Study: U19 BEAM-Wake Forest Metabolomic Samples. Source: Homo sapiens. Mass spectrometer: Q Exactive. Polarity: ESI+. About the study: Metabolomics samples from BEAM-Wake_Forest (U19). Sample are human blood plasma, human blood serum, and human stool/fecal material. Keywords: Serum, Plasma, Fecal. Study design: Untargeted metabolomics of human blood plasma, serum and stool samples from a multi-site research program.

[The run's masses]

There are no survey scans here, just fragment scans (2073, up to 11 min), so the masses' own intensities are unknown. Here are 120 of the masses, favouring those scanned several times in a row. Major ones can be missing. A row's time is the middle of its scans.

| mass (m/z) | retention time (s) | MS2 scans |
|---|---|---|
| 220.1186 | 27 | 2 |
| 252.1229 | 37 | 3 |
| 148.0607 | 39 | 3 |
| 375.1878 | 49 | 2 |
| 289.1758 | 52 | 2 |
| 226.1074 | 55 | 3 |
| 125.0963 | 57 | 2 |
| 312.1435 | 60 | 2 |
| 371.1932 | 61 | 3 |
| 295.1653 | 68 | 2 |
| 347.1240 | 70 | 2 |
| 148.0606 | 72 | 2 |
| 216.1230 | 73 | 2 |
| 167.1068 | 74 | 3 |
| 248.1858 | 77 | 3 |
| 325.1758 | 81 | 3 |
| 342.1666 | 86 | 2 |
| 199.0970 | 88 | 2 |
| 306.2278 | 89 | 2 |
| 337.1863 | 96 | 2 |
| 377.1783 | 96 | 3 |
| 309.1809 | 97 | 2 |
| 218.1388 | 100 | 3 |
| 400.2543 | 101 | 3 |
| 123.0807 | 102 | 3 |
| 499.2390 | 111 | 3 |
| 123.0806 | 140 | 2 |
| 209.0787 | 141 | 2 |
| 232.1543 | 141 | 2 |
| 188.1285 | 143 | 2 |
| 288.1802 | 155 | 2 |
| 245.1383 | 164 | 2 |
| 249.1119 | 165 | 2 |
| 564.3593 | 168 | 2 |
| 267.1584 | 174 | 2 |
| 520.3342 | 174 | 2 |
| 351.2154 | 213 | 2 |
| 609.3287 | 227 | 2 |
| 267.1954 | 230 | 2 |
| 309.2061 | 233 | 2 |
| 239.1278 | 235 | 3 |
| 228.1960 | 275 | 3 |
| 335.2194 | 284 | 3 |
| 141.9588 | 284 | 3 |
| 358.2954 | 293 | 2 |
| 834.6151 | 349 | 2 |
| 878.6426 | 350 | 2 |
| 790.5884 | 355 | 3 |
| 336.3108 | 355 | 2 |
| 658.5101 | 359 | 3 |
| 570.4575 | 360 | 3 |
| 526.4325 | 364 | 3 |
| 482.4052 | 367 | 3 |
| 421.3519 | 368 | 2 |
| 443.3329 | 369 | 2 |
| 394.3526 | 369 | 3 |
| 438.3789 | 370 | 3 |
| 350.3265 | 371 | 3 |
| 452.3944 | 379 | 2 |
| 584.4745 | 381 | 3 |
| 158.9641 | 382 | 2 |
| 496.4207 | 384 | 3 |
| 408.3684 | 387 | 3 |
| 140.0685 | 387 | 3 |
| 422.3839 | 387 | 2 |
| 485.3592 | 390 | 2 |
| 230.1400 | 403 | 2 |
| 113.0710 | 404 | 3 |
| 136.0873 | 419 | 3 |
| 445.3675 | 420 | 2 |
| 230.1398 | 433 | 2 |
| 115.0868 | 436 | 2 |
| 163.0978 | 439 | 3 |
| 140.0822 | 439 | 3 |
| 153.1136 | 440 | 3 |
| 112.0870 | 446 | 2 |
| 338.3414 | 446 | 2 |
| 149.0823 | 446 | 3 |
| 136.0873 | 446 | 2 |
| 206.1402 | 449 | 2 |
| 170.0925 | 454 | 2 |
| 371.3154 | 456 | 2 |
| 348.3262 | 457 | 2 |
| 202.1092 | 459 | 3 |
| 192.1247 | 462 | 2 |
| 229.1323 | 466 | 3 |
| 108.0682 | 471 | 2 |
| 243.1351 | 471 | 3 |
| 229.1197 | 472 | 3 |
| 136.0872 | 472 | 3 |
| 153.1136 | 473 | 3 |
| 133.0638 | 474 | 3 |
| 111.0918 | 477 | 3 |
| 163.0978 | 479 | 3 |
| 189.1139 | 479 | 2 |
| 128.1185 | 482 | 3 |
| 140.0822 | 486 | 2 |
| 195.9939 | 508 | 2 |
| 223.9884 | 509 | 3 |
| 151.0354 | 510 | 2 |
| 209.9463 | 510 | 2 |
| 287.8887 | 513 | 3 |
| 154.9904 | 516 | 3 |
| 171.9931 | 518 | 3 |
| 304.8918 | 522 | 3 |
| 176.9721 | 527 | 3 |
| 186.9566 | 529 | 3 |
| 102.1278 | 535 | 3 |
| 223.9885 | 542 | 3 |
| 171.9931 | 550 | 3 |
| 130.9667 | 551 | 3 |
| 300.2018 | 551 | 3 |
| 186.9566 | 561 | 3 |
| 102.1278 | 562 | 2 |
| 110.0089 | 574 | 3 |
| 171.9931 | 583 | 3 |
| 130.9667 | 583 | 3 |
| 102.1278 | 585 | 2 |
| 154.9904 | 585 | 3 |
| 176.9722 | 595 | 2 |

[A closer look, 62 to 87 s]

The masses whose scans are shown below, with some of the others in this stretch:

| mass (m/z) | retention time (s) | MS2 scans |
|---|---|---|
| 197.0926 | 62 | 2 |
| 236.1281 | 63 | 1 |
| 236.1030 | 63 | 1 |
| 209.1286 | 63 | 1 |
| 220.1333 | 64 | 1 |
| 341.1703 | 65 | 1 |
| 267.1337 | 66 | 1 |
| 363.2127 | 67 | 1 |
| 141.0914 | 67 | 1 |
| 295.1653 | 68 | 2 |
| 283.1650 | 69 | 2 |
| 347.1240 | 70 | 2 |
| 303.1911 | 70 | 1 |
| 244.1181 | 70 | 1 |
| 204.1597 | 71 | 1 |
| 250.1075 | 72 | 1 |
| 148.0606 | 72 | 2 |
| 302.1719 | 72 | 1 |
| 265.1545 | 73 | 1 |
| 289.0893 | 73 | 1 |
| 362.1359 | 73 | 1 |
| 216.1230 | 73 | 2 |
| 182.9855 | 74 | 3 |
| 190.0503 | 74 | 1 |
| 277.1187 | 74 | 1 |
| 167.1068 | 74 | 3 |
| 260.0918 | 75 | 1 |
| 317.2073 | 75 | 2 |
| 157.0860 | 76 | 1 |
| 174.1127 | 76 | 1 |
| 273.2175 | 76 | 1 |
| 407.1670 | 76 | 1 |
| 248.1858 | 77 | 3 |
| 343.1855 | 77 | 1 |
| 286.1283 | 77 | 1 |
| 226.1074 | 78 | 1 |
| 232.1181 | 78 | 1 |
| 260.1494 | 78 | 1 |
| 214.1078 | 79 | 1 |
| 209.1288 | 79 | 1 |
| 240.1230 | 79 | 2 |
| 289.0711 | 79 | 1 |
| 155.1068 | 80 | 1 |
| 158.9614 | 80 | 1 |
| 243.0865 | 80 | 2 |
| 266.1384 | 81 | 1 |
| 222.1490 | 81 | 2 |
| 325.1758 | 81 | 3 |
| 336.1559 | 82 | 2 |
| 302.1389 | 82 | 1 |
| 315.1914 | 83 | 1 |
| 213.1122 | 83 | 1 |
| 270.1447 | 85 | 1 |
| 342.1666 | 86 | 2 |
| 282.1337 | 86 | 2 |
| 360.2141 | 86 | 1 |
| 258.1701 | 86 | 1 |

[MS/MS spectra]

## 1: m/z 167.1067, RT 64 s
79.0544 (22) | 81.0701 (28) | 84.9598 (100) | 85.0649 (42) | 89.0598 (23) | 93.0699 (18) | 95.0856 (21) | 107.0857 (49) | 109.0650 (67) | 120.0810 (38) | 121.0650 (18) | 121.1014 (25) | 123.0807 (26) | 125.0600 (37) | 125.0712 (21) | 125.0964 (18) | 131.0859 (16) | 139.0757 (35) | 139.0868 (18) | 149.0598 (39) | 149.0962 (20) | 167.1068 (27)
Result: Mass differences fit C2H4 to 139.0757, C3H6 to 125.0600, CH2O2 to 121.1014, C2H4O2 to 107.0857. Small ions: 149.0962 C10H13O+, 139.0868 C7H11N2O+, 139.0757 C8H11O2+, 125.0964 C8H13O+, 125.0712 C6H9N2O+, 125.0600 C7H9O2+, 123.0807 C8H11O+, 121.1014 C9H13+, 121.0650 C8H9O+, 120.0810 C8H10N+, 109.0650 C7H9O+, 107.0857 C8H11+, 95.0856 C7H11+, 93.0699 C7H9+, 89.0598 C4H9O2+, 85.0649 C5H9O+, 81.0701 C6H9+, 79.0544 C6H7+. Often a marker: 120.0810 (phenylalanine immonium), 89.0598 (polyethylene glycol unit); isomers are possible.

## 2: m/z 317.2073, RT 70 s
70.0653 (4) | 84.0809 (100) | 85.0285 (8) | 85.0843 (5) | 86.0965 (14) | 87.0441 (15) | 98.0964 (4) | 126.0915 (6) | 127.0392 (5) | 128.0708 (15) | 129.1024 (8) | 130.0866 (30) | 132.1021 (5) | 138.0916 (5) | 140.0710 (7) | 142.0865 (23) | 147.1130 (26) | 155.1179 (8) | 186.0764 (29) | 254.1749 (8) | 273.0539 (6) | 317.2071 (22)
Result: Likely formula C15H28N2O5 ([M+H]+, ion C15H29N2O5+).
Peaks: 84.0809: C5H10N+; 85.0285: C4H5O2+; 86.0965: C5H12N+; 87.0441: C4H7O2+; 98.0964: C6H12N+; 126.0915: C7H12NO+; 127.0392: C6H7O3+; 128.0708: C6H10NO2+; 129.1024: C6H13N2O+; 130.0866: C6H12NO2+; 132.1021: C6H14NO2+; 138.0916: C8H12NO+; 140.0710: C7H10NO2+; 142.0865: C7H12NO2+; 147.1130: C6H15N2O2+; 155.1179: C8H15N2O+; 186.0764: C8H12NO4+; 254.1749: C14H24NO3+ (CH5NO2 lost); 317.2071: C15H29N2O5+ (precursor)
Ranked candidates for C15H28N2O5 [M+H]+: 13% 9-[[(5S)-5-amino-5-carboxypentyl]amino]-9-oxononanoic acid, NC(CCCCNC(=O)CCCCCCCC(=O)O)C(=O)O; 4% 9-[[(1S)-5-amino-1-carboxypentyl]amino]-9-oxononanoic acid, NCCCCC(NC(=O)CCCCCCCC(=O)O)C(=O)O (in silico); 83% something else

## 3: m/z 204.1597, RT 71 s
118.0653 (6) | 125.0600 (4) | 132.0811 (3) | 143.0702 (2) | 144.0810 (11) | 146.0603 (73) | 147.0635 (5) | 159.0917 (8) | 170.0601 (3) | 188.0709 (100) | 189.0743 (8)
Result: No confident match or formula.

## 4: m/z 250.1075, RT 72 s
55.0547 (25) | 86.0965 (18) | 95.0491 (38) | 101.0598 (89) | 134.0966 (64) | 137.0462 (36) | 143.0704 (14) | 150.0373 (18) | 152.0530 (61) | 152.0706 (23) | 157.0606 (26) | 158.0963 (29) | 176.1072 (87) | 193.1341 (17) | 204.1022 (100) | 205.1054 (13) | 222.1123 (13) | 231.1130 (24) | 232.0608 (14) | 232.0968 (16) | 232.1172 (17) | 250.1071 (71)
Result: Composition C13H16NO4+; not identified further.
Peaks: 55.0547: C4H7+; 86.0965: C5H12N+; 95.0491: C6H7O+; 101.0598: C5H9O2+; 134.0966: C9H12N+; 143.0704: C7H11O3+; 152.0706: C8H10NO2+ (C5H6O2 lost); 158.0963: C11H12N+ (C2H4O4 lost); 176.1072: C11H14NO+ (C2H2O3 lost); 204.1022: C12H14NO2+ (CH2O2 lost); 222.1123: C12H16NO3+ (CO lost); 232.0968: C13H14NO3+ (H2O lost); 250.1071: C13H16NO4+ (precursor)

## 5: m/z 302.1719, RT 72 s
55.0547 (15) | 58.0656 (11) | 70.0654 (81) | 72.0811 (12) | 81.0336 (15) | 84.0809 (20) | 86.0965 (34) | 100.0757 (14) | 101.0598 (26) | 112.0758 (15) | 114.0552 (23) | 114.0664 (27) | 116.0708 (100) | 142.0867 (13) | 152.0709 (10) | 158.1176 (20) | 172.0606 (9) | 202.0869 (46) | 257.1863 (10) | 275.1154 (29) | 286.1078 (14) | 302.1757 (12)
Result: Small ions: 172.0606 C7H10NO4+, 158.1176 C8H16NO2+, 152.0709 C8H10NO2+, 142.0867 C7H12NO2+, 116.0708 C5H10NO2+, 114.0664 C4H8N3O+, 114.0552 C5H8NO2+, 112.0758 C6H10NO+, 101.0598 C5H9O2+, 100.0757 C5H10NO+, 86.0965 C5H12N+, 84.0809 C5H10N+, 81.0336 C5H5O+, 72.0811 C4H10N+, 70.0654 C4H8N+, 58.0656 C3H8N+, 55.0547 C4H7+. Often a marker: 86.0965 (leucine or isoleucine immonium), 84.0809 (lysine or pipecolate immonium), 70.0654 (proline immonium); isomers are possible.

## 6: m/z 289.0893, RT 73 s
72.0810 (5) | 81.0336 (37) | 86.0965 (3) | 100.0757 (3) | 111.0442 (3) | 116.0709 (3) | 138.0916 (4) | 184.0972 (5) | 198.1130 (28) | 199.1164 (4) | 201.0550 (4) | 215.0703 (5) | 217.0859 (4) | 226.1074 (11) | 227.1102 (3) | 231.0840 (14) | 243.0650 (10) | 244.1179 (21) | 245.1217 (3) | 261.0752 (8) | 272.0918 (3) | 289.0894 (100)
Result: Tentative composition C10H18NaO8+. A better scan would help confirm this.

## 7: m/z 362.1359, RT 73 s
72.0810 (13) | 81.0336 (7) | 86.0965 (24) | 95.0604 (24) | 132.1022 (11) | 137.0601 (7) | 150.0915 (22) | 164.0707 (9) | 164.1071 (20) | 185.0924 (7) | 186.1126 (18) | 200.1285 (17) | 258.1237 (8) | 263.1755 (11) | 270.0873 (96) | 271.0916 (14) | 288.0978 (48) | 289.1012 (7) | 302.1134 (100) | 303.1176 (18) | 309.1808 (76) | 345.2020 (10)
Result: Small ions: 164.1071 C10H14NO+, 150.0915 C9H12NO+, 137.0601 C8H9O2+, 132.1022 C6H14NO2+, 95.0604 C5H7N2+, 86.0965 C5H12N+, 81.0336 C5H5O+, 72.0810 C4H10N+. Often a marker: 86.0965 (leucine or isoleucine immonium); isomers are possible.

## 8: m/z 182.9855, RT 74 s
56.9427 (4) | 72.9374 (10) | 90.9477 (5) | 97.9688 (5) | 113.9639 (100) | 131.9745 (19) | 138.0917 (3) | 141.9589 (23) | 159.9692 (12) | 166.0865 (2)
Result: Likely inorganic or metal-containing ion.

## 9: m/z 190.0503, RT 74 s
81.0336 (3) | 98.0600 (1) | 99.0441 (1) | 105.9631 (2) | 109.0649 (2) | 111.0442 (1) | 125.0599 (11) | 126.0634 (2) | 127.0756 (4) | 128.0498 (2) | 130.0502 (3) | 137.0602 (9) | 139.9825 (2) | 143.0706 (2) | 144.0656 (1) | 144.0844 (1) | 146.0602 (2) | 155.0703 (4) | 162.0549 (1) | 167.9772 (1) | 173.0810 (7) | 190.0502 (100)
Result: Tentative composition C10H8NO3+. This spectrum alone may not be enough to confirm it.

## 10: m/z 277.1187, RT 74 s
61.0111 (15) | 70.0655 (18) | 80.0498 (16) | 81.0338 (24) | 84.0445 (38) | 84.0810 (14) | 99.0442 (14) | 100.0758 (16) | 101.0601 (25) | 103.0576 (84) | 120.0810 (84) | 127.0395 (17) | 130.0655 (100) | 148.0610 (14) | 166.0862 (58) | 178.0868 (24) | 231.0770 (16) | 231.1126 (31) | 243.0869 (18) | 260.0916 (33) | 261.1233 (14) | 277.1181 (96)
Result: Tentative composition C14H17N2O4+. Likely class: Carboxylic acids and derivatives.
Peaks: 70.0655: C4H8N+; 80.0498: C5H6N+; 81.0338: C5H5O+; 84.0445: C4H6NO+; 84.0810: C5H10N+; 99.0442: C5H7O2+; 100.0758: C5H10NO+; 101.0601: C5H9O2+; 120.0810: C8H10N+; 127.0395: C6H7O3+; 130.0655: C9H8N+; 148.0610: C5H10NO4+; 166.0862: C9H12NO2+; 178.0868: C10H12NO2+ (C4H5NO2 lost); 231.0770: C12H11N2O3+ (C2H6O lost); 231.1126: C13H15N2O2+ (CH2O2 lost); 260.0916: C14H14NO4+ (NH3 lost); 277.1181: C14H17N2O4+ (precursor)
Ranked candidates for C14H18N2O5 [M+H-H2O]+: 26% Glutamylphenylalanine, NC(CCC(=O)NC(Cc1ccccc1)C(=O)O)C(=O)O; 74% something else

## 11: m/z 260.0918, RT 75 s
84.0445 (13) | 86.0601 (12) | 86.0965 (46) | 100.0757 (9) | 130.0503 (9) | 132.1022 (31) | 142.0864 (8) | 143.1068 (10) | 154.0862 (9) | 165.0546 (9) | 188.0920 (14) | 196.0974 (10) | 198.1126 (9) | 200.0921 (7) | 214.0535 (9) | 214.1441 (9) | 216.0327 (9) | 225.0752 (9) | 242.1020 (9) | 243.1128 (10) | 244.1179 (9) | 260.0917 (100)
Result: Tentative composition C14H14NO4+.

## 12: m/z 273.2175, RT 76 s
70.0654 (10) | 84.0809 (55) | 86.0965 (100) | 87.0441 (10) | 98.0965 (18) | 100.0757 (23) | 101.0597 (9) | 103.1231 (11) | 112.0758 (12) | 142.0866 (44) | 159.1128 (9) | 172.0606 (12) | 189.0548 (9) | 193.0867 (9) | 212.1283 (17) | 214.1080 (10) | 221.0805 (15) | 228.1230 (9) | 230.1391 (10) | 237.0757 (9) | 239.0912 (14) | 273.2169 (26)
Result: Tentative composition C14H29N2O3+.
Peaks: 70.0654: C4H8N+; 84.0809: C5H10N+; 86.0965: C5H12N+; 87.0441: C4H7O2+; 98.0965: C6H12N+; 100.0757: C5H10NO+; 101.0597: C5H9O2+; 103.1231: C5H15N2+; 112.0758: C6H10NO+; 142.0866: C7H12NO2+; 159.1128: C7H15N2O2+; 273.2169: C14H29N2O3+ (precursor)

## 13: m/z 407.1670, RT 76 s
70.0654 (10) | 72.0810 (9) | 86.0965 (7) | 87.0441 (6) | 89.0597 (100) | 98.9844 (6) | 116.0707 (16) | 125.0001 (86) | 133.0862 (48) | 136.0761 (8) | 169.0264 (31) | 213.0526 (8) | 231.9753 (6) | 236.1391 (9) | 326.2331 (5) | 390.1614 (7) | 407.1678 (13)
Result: Likely formula C14H31O11P ([M+H]+, ion C14H32O11P+).
Peaks: 87.0441: C4H7O2+; 89.0597: C4H9O2+; 98.9844: H4O4P+; 125.0001: C2H6O4P+; 133.0862: C6H13O3+; 169.0264: C4H10O5P+; 213.0526: C6H14O6P+; 407.1678: C14H32O11P+ (precursor)
Ranked candidates for C14H31O11P [M+H]+: 20% O=P(O)(O)OCCOCCOCCOCCOCCOCCOCCO (in silico); 80% something else

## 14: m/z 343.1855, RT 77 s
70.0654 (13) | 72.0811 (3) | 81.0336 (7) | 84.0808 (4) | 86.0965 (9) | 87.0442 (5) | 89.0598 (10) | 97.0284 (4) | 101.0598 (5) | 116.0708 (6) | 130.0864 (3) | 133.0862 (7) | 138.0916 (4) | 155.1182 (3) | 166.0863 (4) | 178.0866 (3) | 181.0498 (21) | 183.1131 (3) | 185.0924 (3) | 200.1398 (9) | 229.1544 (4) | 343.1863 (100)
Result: Tentative composition C16H27N2O6+. A better scan would help confirm this.
Peaks: 70.0654: C4H8N+; 72.0811: C4H10N+; 81.0336: C5H5O+; 84.0808: C5H10N+; 86.0965: C5H12N+; 87.0442: C4H7O2+; 89.0598: C4H9O2+; 97.0284: C5H5O2+; 101.0598: C5H9O2+; 116.0708: C5H10NO2+; 130.0864: C6H12NO2+; 133.0862: C6H13O3+; 138.0916: C8H12NO+; 155.1182: C8H15N2O+; 166.0863: C9H12NO2+; 178.0866: C10H12NO2+; 181.0498: C9H9O4+; 183.1131: C9H15N2O2+; 185.0924: C8H13N2O3+; 229.1544: C11H21N2O3+; 343.1863: C16H27N2O6+ (precursor)

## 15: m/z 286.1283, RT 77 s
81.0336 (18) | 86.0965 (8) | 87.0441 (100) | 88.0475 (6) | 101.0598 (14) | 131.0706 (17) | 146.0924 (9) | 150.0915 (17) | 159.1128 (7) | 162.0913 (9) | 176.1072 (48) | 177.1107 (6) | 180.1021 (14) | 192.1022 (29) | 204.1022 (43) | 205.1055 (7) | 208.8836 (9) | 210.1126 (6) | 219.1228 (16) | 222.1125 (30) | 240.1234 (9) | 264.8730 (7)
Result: Likely formula C13H19NO6 ([M+H]+, ion C13H20NO6+).
Peaks: 81.0336: C5H5O+; 86.0965: C5H12N+; 87.0441: C4H7O2+; 101.0598: C5H9O2+; 131.0706: C6H11O3+; 150.0915: C9H12NO+; 162.0913: C10H12NO+; 176.1072: C11H14NO+; 180.1021: C10H14NO2+; 192.1022: C11H14NO2+ (C2H6O4 lost); 204.1022: C12H14NO2+; 210.1126: C11H16NO3+ (C2H4O3 lost); 219.1228: C10H19O5+ (C3HNO lost); 222.1125: C12H16NO3+ (CH2O2 + H2O lost); 240.1234: C12H18NO4+ (CH2O2 lost)

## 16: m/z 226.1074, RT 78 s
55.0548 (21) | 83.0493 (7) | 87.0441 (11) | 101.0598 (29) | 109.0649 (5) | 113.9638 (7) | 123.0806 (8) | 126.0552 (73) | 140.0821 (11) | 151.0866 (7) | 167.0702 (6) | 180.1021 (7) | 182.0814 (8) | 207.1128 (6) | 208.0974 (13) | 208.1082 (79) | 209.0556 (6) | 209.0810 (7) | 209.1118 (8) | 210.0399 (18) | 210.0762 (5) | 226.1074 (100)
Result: Likely formula C11H15NO4 ([M+H]+, ion C11H16NO4+).
Peaks: 55.0548: C4H7+; 83.0493: C5H7O+; 87.0441: C4H7O2+; 101.0598: C5H9O2+; 109.0649: C7H9O+; 123.0806: C8H11O+; 126.0552: C6H8NO2+; 167.0702: C9H11O3+ (C2H5NO lost); 180.1021: C10H14NO2+ (CH2O2 lost); 182.0814: C9H12NO3+ (C2H4O lost); 208.0974: C11H14NO3+ (H2O lost); 209.0810: C11H13O4+ (NH3 lost); 210.0762: C10H12NO4+ (CH4 lost); 226.1074: C11H16NO4+ (precursor)

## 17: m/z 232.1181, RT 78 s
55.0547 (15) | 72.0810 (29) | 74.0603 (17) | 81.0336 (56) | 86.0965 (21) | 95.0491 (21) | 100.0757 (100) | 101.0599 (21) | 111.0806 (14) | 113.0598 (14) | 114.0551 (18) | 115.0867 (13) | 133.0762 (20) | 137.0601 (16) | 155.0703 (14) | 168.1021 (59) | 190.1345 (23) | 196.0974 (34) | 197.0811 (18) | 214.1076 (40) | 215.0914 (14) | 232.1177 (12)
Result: Composition C10H18NO5+; not identified further.
Peaks: 55.0547: C4H7+; 72.0810: C4H10N+; 74.0603: C3H8NO+; 81.0336: C5H5O+; 86.0965: C5H12N+; 95.0491: C6H7O+; 100.0757: C5H10NO+; 101.0599: C5H9O2+; 111.0806: C7H11O+; 113.0598: C6H9O2+; 114.0551: C5H8NO2+; 137.0601: C8H9O2+; 155.0703: C8H11O3+ (C2H7NO2 lost); 168.1021: C9H14NO2+ (CH2O2 + H2O lost); 196.0974: C10H14NO3+ (2 H2O lost); 197.0811: C10H13O4+ (H2O + NH3 lost); 214.1076: C10H16NO4+ (H2O lost); 215.0914: C10H15O5+ (NH3 lost); 232.1177: C10H18NO5+ (precursor)

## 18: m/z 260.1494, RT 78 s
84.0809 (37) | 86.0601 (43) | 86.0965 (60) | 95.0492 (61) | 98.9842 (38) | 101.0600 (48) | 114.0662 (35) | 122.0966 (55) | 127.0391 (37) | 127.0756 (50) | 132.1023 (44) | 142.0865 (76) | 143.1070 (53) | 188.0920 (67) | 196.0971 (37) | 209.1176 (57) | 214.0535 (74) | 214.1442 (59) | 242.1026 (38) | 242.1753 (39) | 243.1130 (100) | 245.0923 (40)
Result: Tentative composition C12H22NO5+.
Peaks: 84.0809: C5H10N+; 86.0601: C4H8NO+; 86.0965: C5H12N+; 95.0492: C6H7O+; 101.0600: C5H9O2+; 122.0966: C8H12N+; 127.0391: C6H7O3+; 127.0756: C7H11O2+; 132.1023: C6H14NO2+; 142.0865: C7H12NO2+; 143.1070: C8H15O2+; 188.0920: C8H14NO4+ (C4H8O lost); 196.0971: C10H14NO3+; 214.1442: C11H20NO3+ (CH2O2 lost)

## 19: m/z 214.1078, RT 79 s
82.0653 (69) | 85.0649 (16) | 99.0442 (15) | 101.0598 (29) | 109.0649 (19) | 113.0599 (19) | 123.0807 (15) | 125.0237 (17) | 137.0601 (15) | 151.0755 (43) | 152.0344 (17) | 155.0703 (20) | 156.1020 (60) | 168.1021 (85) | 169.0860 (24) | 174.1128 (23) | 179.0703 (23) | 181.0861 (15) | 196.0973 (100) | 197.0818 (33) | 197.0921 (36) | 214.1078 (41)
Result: Composition C10H16NO4+; not identified further.
Peaks: 82.0653: C5H8N+; 85.0649: C5H9O+; 99.0442: C5H7O2+; 101.0598: C5H9O2+; 109.0649: C7H9O+; 113.0599: C6H9O2+; 123.0807: C8H11O+ (C2H5NO3 lost); 125.0237: C6H5O3+ (C4H11NO lost); 137.0601: C8H9O2+ (C2H7NO2 lost); 151.0755: C9H11O2+ (CH5NO2 lost); 152.0344: C7H6NO3+; 155.0703: C8H11O3+ (C2H5NO lost); 156.1020: C8H14NO2+ (C2H2O2 lost); 168.1021: C9H14NO2+ (CH2O2 lost); 169.0860: C9H13O3+ (CH3NO lost); 179.0703: C10H11O3+ (H2O + NH3 lost); 196.0973: C10H14NO3+ (H2O lost); 197.0818: C10H13O4+ (NH3 lost); 214.1078: C10H16NO4+ (precursor)

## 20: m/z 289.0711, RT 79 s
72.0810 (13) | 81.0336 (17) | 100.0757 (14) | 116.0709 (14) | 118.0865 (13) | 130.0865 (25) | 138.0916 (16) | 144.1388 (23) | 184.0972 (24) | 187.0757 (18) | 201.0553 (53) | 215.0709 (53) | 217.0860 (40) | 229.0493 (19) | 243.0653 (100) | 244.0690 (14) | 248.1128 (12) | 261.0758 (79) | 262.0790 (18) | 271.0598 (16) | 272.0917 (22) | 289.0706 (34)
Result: Mass differences fit CO to 261.0758, CH2O2 to 243.0653, C2H4O2 to 229.0493, C2H2O3 to 215.0709. Small ions: 138.0916 C8H12NO+, 130.0865 C6H12NO2+, 118.0865 C5H12NO2+, 116.0709 C5H10NO2+, 100.0757 C5H10NO+, 81.0336 C5H5O+, 72.0810 C4H10N+.

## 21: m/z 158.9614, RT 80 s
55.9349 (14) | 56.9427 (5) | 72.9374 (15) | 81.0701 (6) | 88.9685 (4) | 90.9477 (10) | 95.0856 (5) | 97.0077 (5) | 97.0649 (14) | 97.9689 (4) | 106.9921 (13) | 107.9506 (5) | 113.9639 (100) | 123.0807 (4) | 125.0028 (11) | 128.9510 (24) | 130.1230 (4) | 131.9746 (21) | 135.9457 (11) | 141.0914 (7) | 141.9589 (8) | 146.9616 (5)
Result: Likely salt cluster ion.

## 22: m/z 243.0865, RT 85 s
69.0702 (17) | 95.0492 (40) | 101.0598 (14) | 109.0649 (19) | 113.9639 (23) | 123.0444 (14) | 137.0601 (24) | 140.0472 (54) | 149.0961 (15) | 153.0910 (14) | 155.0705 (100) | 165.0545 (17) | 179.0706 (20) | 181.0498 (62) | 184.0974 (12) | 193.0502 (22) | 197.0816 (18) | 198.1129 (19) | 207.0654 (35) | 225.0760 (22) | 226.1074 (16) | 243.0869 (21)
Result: C11H15O6+ fits the precursor's mass; [M+H]+ of C11H14O6. Structure not assigned.
Peaks: 69.0702: C5H9+; 95.0492: C6H7O+; 101.0598: C5H9O2+; 109.0649: C7H9O+; 123.0444: C7H7O2+; 137.0601: C8H9O2+; 140.0472: C7H8O3+•; 153.0910: C9H13O2+ (C2H2O4 lost); 155.0705: C8H11O3+ (C3H4O3 lost); 165.0545: C9H9O3+ (C2H6O3 lost); 179.0706: C10H11O3+ (CH2O2 + H2O lost); 181.0498: C9H9O4+ (C2H6O2 lost); 193.0502: C10H9O4+; 197.0816: C10H13O4+ (CH2O2 lost); 207.0654: C11H11O4+ (2 H2O lost); 225.0760: C11H13O5+ (H2O lost); 243.0869: C11H15O6+ (precursor)

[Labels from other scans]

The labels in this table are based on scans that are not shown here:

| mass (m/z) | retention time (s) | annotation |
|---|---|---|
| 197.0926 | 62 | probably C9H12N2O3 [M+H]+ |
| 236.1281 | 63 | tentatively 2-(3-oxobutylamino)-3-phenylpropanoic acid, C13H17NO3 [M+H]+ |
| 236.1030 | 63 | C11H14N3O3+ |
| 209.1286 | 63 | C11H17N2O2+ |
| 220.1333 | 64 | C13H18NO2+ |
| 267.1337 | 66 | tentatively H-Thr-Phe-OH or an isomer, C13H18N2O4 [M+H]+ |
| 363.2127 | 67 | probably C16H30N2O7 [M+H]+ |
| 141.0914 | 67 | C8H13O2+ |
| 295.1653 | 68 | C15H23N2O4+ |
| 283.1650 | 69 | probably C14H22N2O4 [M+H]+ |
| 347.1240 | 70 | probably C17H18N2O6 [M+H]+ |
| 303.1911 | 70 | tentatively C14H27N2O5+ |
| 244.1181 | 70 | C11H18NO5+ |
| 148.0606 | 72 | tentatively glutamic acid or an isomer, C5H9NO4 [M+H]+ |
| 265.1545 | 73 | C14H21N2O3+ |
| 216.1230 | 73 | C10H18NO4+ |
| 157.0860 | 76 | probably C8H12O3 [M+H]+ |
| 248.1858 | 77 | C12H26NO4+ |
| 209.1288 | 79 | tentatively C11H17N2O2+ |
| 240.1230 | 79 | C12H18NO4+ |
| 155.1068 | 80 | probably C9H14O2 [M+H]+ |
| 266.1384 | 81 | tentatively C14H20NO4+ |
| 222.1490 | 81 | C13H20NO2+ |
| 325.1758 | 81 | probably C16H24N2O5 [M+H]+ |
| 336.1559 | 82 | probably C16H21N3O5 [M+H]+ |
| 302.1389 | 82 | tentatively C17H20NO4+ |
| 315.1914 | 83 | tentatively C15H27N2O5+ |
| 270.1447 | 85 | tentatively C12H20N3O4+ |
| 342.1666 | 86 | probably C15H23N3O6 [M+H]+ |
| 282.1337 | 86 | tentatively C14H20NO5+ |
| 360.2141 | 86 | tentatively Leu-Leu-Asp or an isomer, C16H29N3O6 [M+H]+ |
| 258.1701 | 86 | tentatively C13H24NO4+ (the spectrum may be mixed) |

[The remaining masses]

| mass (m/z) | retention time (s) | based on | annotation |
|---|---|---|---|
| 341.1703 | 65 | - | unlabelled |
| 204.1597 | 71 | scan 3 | unlabelled |
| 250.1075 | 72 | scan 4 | C13H16NO4+ |
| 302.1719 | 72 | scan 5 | unlabelled |
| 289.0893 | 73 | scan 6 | tentatively C10H18NaO8+ |
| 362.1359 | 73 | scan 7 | unlabelled |
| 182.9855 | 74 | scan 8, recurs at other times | probably an inorganic or metal-containing ion (perhaps background, or a peak's tail) |
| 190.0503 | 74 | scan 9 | tentatively C10H8NO3+ |
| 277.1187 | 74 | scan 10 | tentatively C14H17N2O4+ |
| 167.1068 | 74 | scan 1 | unlabelled |
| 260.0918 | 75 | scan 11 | tentatively C14H14NO4+ |
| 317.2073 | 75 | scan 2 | probably C15H28N2O5 [M+H]+ |
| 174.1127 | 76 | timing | probably [M+NH4]+ of the molecule that gives 157.0860 (C8H12O3) |
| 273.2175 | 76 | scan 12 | tentatively C14H29N2O3+ |
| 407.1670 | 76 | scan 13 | probably C14H31O11P [M+H]+ |
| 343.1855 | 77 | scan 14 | tentatively C16H27N2O6+ |
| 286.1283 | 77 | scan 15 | probably C13H19NO6 [M+H]+ |
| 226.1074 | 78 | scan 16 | probably C11H15NO4 [M+H]+ |
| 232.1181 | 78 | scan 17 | C10H18NO5+ |
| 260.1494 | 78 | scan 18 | tentatively C12H22NO5+ |
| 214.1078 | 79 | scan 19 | C10H16NO4+ |
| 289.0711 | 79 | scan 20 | unlabelled |
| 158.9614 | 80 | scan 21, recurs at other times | probably a salt cluster ion (perhaps background, or a peak's tail) |
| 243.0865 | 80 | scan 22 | probably C11H14O6 [M+H]+ |
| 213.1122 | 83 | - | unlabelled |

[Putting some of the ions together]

- At 76 s, 2 masses probably come from one molecule, C8H12O3: 157.0860 [M+H]+ and 174.1127 [M+NH4]+.